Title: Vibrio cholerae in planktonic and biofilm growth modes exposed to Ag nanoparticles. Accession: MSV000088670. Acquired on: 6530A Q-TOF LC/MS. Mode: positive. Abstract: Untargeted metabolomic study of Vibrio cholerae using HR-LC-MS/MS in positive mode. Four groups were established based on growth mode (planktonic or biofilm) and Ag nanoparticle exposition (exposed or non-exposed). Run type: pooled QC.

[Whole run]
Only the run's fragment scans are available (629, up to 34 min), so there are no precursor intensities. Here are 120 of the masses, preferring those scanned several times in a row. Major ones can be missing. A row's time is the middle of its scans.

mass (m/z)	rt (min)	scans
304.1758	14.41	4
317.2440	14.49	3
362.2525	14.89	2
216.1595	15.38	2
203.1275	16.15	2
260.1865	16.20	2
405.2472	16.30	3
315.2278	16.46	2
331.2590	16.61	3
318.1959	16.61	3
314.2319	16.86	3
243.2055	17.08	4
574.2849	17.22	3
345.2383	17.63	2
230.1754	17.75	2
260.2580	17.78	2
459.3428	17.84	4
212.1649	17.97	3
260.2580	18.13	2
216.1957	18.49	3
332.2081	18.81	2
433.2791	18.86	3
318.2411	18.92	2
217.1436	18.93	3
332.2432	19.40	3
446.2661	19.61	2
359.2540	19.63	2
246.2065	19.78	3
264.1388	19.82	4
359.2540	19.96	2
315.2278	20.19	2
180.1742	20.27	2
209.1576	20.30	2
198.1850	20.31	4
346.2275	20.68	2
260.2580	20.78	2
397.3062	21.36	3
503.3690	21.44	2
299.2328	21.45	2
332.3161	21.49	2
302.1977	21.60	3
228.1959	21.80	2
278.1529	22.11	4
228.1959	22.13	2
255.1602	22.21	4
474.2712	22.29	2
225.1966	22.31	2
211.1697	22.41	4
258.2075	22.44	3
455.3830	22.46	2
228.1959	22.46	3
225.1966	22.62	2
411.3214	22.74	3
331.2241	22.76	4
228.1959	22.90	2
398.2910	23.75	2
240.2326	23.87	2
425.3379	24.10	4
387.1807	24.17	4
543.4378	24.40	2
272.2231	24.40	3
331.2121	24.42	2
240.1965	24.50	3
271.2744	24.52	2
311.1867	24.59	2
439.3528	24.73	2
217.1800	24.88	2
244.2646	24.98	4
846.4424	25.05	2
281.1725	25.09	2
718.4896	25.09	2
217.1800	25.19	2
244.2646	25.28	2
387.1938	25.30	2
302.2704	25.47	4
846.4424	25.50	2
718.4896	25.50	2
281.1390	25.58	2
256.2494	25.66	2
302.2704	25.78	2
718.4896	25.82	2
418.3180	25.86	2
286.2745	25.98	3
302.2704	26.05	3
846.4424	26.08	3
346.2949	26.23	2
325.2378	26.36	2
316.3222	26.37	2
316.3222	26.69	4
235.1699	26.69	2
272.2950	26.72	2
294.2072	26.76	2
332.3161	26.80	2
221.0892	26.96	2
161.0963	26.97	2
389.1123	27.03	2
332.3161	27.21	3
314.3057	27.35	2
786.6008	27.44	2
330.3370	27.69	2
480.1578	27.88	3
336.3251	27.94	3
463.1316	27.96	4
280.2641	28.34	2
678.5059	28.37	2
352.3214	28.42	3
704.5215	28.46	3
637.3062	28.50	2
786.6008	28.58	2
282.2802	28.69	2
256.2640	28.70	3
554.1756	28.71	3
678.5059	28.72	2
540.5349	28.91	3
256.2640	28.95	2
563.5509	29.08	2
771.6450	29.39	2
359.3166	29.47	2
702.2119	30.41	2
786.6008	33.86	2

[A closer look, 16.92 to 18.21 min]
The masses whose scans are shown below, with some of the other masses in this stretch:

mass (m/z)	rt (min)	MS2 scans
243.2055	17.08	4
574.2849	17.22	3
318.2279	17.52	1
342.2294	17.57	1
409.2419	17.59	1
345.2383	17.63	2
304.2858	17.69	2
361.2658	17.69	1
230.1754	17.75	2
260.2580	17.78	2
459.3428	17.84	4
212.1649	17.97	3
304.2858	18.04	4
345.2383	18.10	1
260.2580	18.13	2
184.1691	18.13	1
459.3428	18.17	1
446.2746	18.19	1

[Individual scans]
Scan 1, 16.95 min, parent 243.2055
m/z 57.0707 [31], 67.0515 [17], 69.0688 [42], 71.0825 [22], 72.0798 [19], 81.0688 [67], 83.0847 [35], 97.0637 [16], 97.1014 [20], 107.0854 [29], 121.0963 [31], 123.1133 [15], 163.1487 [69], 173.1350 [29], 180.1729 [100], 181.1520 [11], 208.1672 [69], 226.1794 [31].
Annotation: Mass differences fit H2O + NH3 to 208.1672. Low-mass fragments fit 121.0963 C4H13N2O2+, 97.1014 C7H13+, 83.0847 C6H11+, 72.0798 C4H10N+, 69.0688 C5H9+, 57.0707 C4H9+.

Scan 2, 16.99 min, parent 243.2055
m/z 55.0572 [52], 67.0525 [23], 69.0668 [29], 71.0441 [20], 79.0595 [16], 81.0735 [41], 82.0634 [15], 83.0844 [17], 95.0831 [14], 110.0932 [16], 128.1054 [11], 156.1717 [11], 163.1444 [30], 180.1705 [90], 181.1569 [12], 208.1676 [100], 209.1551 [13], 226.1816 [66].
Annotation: Mass differences fit H2O + NH3 to 208.1676. Low-mass fragments fit 83.0844 C6H11+.

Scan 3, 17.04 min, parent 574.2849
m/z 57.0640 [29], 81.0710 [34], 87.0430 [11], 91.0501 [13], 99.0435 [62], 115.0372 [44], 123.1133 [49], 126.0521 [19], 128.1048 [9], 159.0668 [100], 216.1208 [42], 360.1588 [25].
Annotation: Best ion formula, uncertain: C27H44NO12+. Estimated probability 0.88.
Fragment ions: m/z 81.0710 C6H9+; m/z 87.0430 C4H7O2+; m/z 99.0435 C5H7O2+; m/z 216.1208 C10H18NO4+

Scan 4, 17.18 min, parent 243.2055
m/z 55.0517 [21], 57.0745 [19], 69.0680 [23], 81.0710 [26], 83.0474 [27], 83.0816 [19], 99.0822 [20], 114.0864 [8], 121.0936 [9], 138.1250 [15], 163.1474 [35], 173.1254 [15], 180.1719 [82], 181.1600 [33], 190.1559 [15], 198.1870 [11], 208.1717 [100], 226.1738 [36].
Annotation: Unassigned.

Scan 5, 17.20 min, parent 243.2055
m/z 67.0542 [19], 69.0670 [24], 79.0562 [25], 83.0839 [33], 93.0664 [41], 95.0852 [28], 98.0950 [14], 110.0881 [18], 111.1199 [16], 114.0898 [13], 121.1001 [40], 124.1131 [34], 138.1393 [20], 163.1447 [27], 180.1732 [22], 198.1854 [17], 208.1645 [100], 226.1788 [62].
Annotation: Mass differences fit NH3 to 226.1788. Low-mass fragments fit 98.0950 C6H12N+, 95.0852 C7H11+, 67.0542 C5H7+.

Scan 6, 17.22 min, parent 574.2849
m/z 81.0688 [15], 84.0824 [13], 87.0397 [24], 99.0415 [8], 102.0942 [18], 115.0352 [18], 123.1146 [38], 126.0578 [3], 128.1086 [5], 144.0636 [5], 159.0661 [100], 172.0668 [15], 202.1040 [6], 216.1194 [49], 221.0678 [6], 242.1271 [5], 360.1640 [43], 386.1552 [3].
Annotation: Best ion formula, uncertain: C27H44NO12+. This scan alone may not settle the call. Much of the strong signal is not assigned to this ion.

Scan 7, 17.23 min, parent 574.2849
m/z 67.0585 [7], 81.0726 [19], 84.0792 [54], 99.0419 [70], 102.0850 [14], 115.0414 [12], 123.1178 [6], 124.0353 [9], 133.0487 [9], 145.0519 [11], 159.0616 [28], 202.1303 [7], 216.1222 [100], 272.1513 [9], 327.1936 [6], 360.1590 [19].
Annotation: Best ion formula, uncertain: C27H44NO12+. This scan alone may not settle the call.

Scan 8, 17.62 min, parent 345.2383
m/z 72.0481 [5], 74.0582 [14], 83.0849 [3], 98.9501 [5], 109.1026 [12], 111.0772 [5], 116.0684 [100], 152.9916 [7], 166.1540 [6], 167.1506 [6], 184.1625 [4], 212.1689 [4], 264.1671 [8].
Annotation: Composition C17H33N2O5+; not identified further. This scan alone may not settle the call.

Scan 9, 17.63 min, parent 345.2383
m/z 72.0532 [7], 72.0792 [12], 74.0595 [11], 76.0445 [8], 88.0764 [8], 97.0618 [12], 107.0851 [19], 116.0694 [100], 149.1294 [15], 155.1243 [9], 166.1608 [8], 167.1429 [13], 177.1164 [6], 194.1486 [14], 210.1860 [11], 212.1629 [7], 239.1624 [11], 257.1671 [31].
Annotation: Ion C17H33N2O5+, likely [M+H]+ of C17H32N2O5; structure open. Estimated probability 0.72.
Fragment ions: m/z 74.0595 C3H8NO+; m/z 88.0764 C4H10NO+; m/z 107.0851 C8H11+; m/z 116.0694 C5H10NO2+; m/z 167.1429 C11H19O+ (loss of C6H14N2O4); m/z 210.1860 C13H24NO+ (loss of C4H9NO4); m/z 212.1629 C12H22NO2+ (loss of C5H11NO3); m/z 239.1624 C14H23O3+ (loss of C3H10N2O2)

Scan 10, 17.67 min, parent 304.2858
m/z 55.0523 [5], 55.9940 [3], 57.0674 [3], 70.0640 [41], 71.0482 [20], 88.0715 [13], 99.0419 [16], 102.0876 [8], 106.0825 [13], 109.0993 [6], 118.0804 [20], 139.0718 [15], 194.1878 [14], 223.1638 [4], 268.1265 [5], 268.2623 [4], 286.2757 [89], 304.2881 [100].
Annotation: Candidate ion formulas, none certain: C17H38NO3+, score 0.84. Top candidate: [M+H]+ of C17H37NO3. Assuming C17H38NO3+: peaks explained: 286.2757 C17H36NO2+, 268.2623 C17H34NO+, 71.0482 C4H7O+, 70.0640 C4H8N+.

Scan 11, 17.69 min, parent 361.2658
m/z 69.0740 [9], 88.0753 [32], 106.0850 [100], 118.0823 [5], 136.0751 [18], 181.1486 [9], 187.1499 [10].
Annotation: Low-mass fragments fit 106.0850 C4H12NO2+, 88.0753 C4H10NO+.

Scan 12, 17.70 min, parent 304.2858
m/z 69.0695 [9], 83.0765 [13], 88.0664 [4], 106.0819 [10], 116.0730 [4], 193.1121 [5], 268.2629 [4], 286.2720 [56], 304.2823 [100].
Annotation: Best ion formula, uncertain: C17H38NO3+. Estimated probability 0.81.
Fragment ions: m/z 69.0695 C5H9+; m/z 268.2629 C17H34NO+ (loss of 2 H2O); m/z 286.2720 C17H36NO2+ (loss of H2O); m/z 304.2823 precursor

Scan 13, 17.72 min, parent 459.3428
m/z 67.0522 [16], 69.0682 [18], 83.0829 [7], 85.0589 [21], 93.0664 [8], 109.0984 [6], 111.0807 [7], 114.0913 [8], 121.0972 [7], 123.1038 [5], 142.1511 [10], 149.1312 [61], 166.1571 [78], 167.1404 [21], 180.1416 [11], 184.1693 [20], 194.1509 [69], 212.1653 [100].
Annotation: Composition C24H47N2O6+; not identified further. Another ion of the same compound would help confirm this. Much of the strong signal is not assigned to this ion.

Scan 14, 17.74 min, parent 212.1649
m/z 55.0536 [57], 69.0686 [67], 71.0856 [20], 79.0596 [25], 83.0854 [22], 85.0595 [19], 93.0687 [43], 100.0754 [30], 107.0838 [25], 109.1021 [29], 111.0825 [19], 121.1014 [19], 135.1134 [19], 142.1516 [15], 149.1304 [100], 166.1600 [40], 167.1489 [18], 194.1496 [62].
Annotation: Composition C12H22NO2+; not identified further. Much of the strong signal is not assigned to this ion.

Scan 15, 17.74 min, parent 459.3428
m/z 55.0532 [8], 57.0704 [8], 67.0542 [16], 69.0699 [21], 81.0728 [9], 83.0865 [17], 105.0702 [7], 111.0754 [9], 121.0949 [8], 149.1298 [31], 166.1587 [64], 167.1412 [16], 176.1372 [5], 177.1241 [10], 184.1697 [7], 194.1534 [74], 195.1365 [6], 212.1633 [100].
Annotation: Best ion formula, uncertain: C24H47N2O6+. Estimated probability 0.89.
Fragment ions: m/z 55.0532 C4H7+; m/z 57.0704 C4H9+; m/z 67.0542 C5H7+; m/z 69.0699 C5H9+; m/z 83.0865 C6H11+; m/z 105.0702 C8H9+; m/z 166.1587 C11H20N+; m/z 177.1241 C7H17N2O3+; m/z 184.1697 C11H22NO+; m/z 194.1534 C12H20NO+; m/z 195.1365 C12H19O2+; m/z 212.1633 C12H22NO2+

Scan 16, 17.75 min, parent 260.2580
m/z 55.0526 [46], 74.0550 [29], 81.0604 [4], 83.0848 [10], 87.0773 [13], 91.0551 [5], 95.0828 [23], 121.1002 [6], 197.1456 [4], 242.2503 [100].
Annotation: Best ion formula, uncertain: C15H34NO2+.

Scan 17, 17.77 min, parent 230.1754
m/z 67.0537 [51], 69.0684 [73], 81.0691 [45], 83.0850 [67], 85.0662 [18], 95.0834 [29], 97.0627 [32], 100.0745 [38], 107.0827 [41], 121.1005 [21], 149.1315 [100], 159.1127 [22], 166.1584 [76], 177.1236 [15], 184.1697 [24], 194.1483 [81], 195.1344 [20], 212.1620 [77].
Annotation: Ion C12H24NO3+, likely [M+H]+ of C12H23NO3; structure open. Estimated probability 0.97. Likely class: Fatty Acyls.
Chance of each structure for C12H23NO3 [M+H]+: 12-amino-12-oxododecanoic acid, NC(=O)CCCCCCCCCCC(=O)O (in silico), p=0.20; none of these, p=0.80
Fragment ions: m/z 67.0537 C5H7+ (loss of C7H17NO3); m/z 69.0684 C5H9+ (loss of C7H15NO3); m/z 81.0691 C6H9+ (loss of C6H15NO3); m/z 83.0850 C6H11+ (loss of C6H13NO3); m/z 100.0745 C5H10NO+ (loss of C7H14O2); m/z 121.1005 C9H13+; m/z 149.1315 C11H17+; m/z 166.1584 C11H20N+ (loss of CH2O2 + H2O); m/z 184.1697 C11H22NO+ (loss of CH2O2)

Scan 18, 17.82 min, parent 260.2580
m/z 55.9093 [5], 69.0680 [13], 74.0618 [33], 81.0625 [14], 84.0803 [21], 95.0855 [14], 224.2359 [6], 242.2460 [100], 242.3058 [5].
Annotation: Ion C15H34NO2+, likely [M+H]+ of C15H33NO2; structure open. Estimated probability 0.85.
Fragment ions: m/z 84.0803 C5H10N+; m/z 95.0855 C7H11+; m/z 224.2359 C15H30N+ (loss of 2 H2O); m/z 242.2460 C15H32NO+ (loss of H2O)

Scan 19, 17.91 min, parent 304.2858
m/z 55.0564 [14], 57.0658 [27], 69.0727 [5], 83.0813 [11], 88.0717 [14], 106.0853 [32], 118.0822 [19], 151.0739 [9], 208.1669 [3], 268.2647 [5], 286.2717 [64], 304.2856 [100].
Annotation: Ion C17H38NO3+, likely [M+H]+ of C17H37NO3; structure open. This scan alone may not settle the call. Estimated probability 0.71.
Chance of each structure for C17H37NO3 [M+H]+: CCCCCCCCCCCC(O)CN(CCO)CCO (in silico), p=0.16; none of these, p=0.84
Fragment ions: m/z 106.0853 C4H12NO2+ (loss of C13H26O); m/z 268.2647 C17H34NO+ (loss of 2 H2O); m/z 286.2717 C17H36NO2+ (loss of H2O); m/z 304.2856 precursor

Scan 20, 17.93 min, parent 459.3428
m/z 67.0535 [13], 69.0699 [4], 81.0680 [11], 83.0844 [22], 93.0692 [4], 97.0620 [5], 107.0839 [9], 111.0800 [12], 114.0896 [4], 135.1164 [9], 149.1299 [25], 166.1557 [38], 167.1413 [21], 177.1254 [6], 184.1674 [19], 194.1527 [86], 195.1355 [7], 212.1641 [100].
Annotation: Best ion formula, uncertain: C24H47N2O6+. Estimated probability 0.89.
Fragment ions: m/z 67.0535 C5H7+; m/z 69.0699 C5H9+; m/z 83.0844 C6H11+; m/z 93.0692 C7H9+; m/z 111.0800 C7H11O+; m/z 135.1164 C10H15+; m/z 194.1527 C12H20NO+; m/z 212.1641 C12H22NO2+

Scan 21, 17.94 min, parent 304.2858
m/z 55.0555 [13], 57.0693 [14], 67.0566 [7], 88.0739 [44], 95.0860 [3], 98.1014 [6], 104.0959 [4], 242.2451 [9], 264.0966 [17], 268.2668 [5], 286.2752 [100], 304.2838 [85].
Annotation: Ion C17H38NO3+, likely [M+H]+ of C17H37NO3; structure open. This scan alone may not settle the call. Estimated probability 0.78.
Fragment ions: m/z 57.0693 C4H9+; m/z 286.2752 C17H36NO2+ (loss of H2O); m/z 304.2838 precursor

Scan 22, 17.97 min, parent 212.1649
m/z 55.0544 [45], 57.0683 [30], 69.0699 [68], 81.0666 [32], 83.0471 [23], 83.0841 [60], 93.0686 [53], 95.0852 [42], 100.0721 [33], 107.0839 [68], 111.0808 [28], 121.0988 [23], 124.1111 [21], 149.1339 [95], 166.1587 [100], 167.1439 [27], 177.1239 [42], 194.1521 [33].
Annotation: Composition C12H22NO2+; not identified further. Estimated probability 1.00.
Fragment ions: m/z 55.0544 C4H7+ (loss of C8H15NO2); m/z 69.0699 C5H9+ (loss of C7H13NO2); m/z 83.0841 C6H11+ (loss of C6H11NO2); m/z 93.0686 C7H9+ (loss of C5H13NO2); m/z 95.0852 C7H11+ (loss of C5H11NO2); m/z 111.0808 C7H11O+ (loss of C5H11NO); m/z 124.1111 C8H14N+ (loss of C4H8O2); m/z 166.1587 C11H20N+ (loss of CH2O2); m/z 167.1439 C11H19O+ (loss of CH3NO); m/z 194.1521 C12H20NO+ (loss of H2O)

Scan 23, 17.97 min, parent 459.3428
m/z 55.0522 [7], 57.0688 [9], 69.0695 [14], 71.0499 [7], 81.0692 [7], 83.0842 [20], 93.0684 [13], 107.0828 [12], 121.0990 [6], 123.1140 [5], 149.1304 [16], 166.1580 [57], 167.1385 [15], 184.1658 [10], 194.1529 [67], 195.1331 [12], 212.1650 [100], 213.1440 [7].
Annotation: Best ion formula, uncertain: C24H47N2O6+. Estimated probability 0.89.
Fragment ions: m/z 57.0688 C4H9+; m/z 69.0695 C5H9+; m/z 71.0499 C4H7O+; m/z 81.0692 C6H9+; m/z 83.0842 C6H11+; m/z 93.0684 C7H9+; m/z 166.1580 C11H20N+; m/z 194.1529 C12H20NO+; m/z 195.1331 C7H19N2O4+; m/z 212.1650 C12H22NO2+

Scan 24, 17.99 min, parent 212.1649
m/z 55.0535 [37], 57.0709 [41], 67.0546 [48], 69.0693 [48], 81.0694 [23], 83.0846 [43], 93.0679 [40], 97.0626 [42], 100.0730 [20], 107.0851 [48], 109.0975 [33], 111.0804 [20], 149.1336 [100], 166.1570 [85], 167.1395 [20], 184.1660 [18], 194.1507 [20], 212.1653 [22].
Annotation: Composition C12H22NO2+; not identified further. This scan alone may not settle the call.

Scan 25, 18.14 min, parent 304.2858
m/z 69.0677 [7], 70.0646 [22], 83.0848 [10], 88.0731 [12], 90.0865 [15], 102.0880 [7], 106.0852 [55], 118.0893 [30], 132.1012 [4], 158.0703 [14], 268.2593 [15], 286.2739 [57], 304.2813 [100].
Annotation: Ion C17H38NO3+, likely [M+H]+ of C17H37NO3; structure open. This scan alone may not settle the call. Estimated probability 0.79.
Fragment ions: m/z 70.0646 C4H8N+; m/z 83.0848 C6H11+; m/z 106.0852 C4H12NO2+ (loss of C13H26O); m/z 132.1012 C6H14NO2+ (loss of C11H24O); m/z 286.2739 C17H36NO2+ (loss of H2O); m/z 304.2813 precursor

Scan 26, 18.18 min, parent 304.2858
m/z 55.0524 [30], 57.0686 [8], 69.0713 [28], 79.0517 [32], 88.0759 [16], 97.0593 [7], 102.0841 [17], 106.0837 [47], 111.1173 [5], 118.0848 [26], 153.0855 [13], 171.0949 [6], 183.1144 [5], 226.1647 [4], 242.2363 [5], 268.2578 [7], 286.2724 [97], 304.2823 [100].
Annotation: Composition C17H38NO3+; not identified further. This scan alone may not settle the call.

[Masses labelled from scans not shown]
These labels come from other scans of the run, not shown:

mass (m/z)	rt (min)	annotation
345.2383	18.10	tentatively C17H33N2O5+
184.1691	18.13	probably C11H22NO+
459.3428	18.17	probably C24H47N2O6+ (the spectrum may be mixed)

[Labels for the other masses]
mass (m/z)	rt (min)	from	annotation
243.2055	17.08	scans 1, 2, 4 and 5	unlabelled
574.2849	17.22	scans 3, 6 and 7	tentatively C27H44NO12+
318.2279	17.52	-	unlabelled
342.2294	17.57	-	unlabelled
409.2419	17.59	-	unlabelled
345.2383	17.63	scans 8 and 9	probably C17H32N2O5 [M+H]+
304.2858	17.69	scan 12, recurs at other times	tentatively C17H38NO3+ (perhaps background, or a peak's tail)
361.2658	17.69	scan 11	unlabelled
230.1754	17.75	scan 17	probably C12H23NO3 [M+H]+
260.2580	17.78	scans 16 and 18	probably C15H33NO2 [M+H]+
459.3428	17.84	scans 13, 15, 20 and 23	probably C24H47N2O6+ (the spectrum may be mixed)
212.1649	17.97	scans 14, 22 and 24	probably C12H22NO2+ (the spectrum may be mixed)
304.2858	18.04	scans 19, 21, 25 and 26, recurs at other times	probably C17H37NO3 [M+H]+ (perhaps background, or a peak's tail)
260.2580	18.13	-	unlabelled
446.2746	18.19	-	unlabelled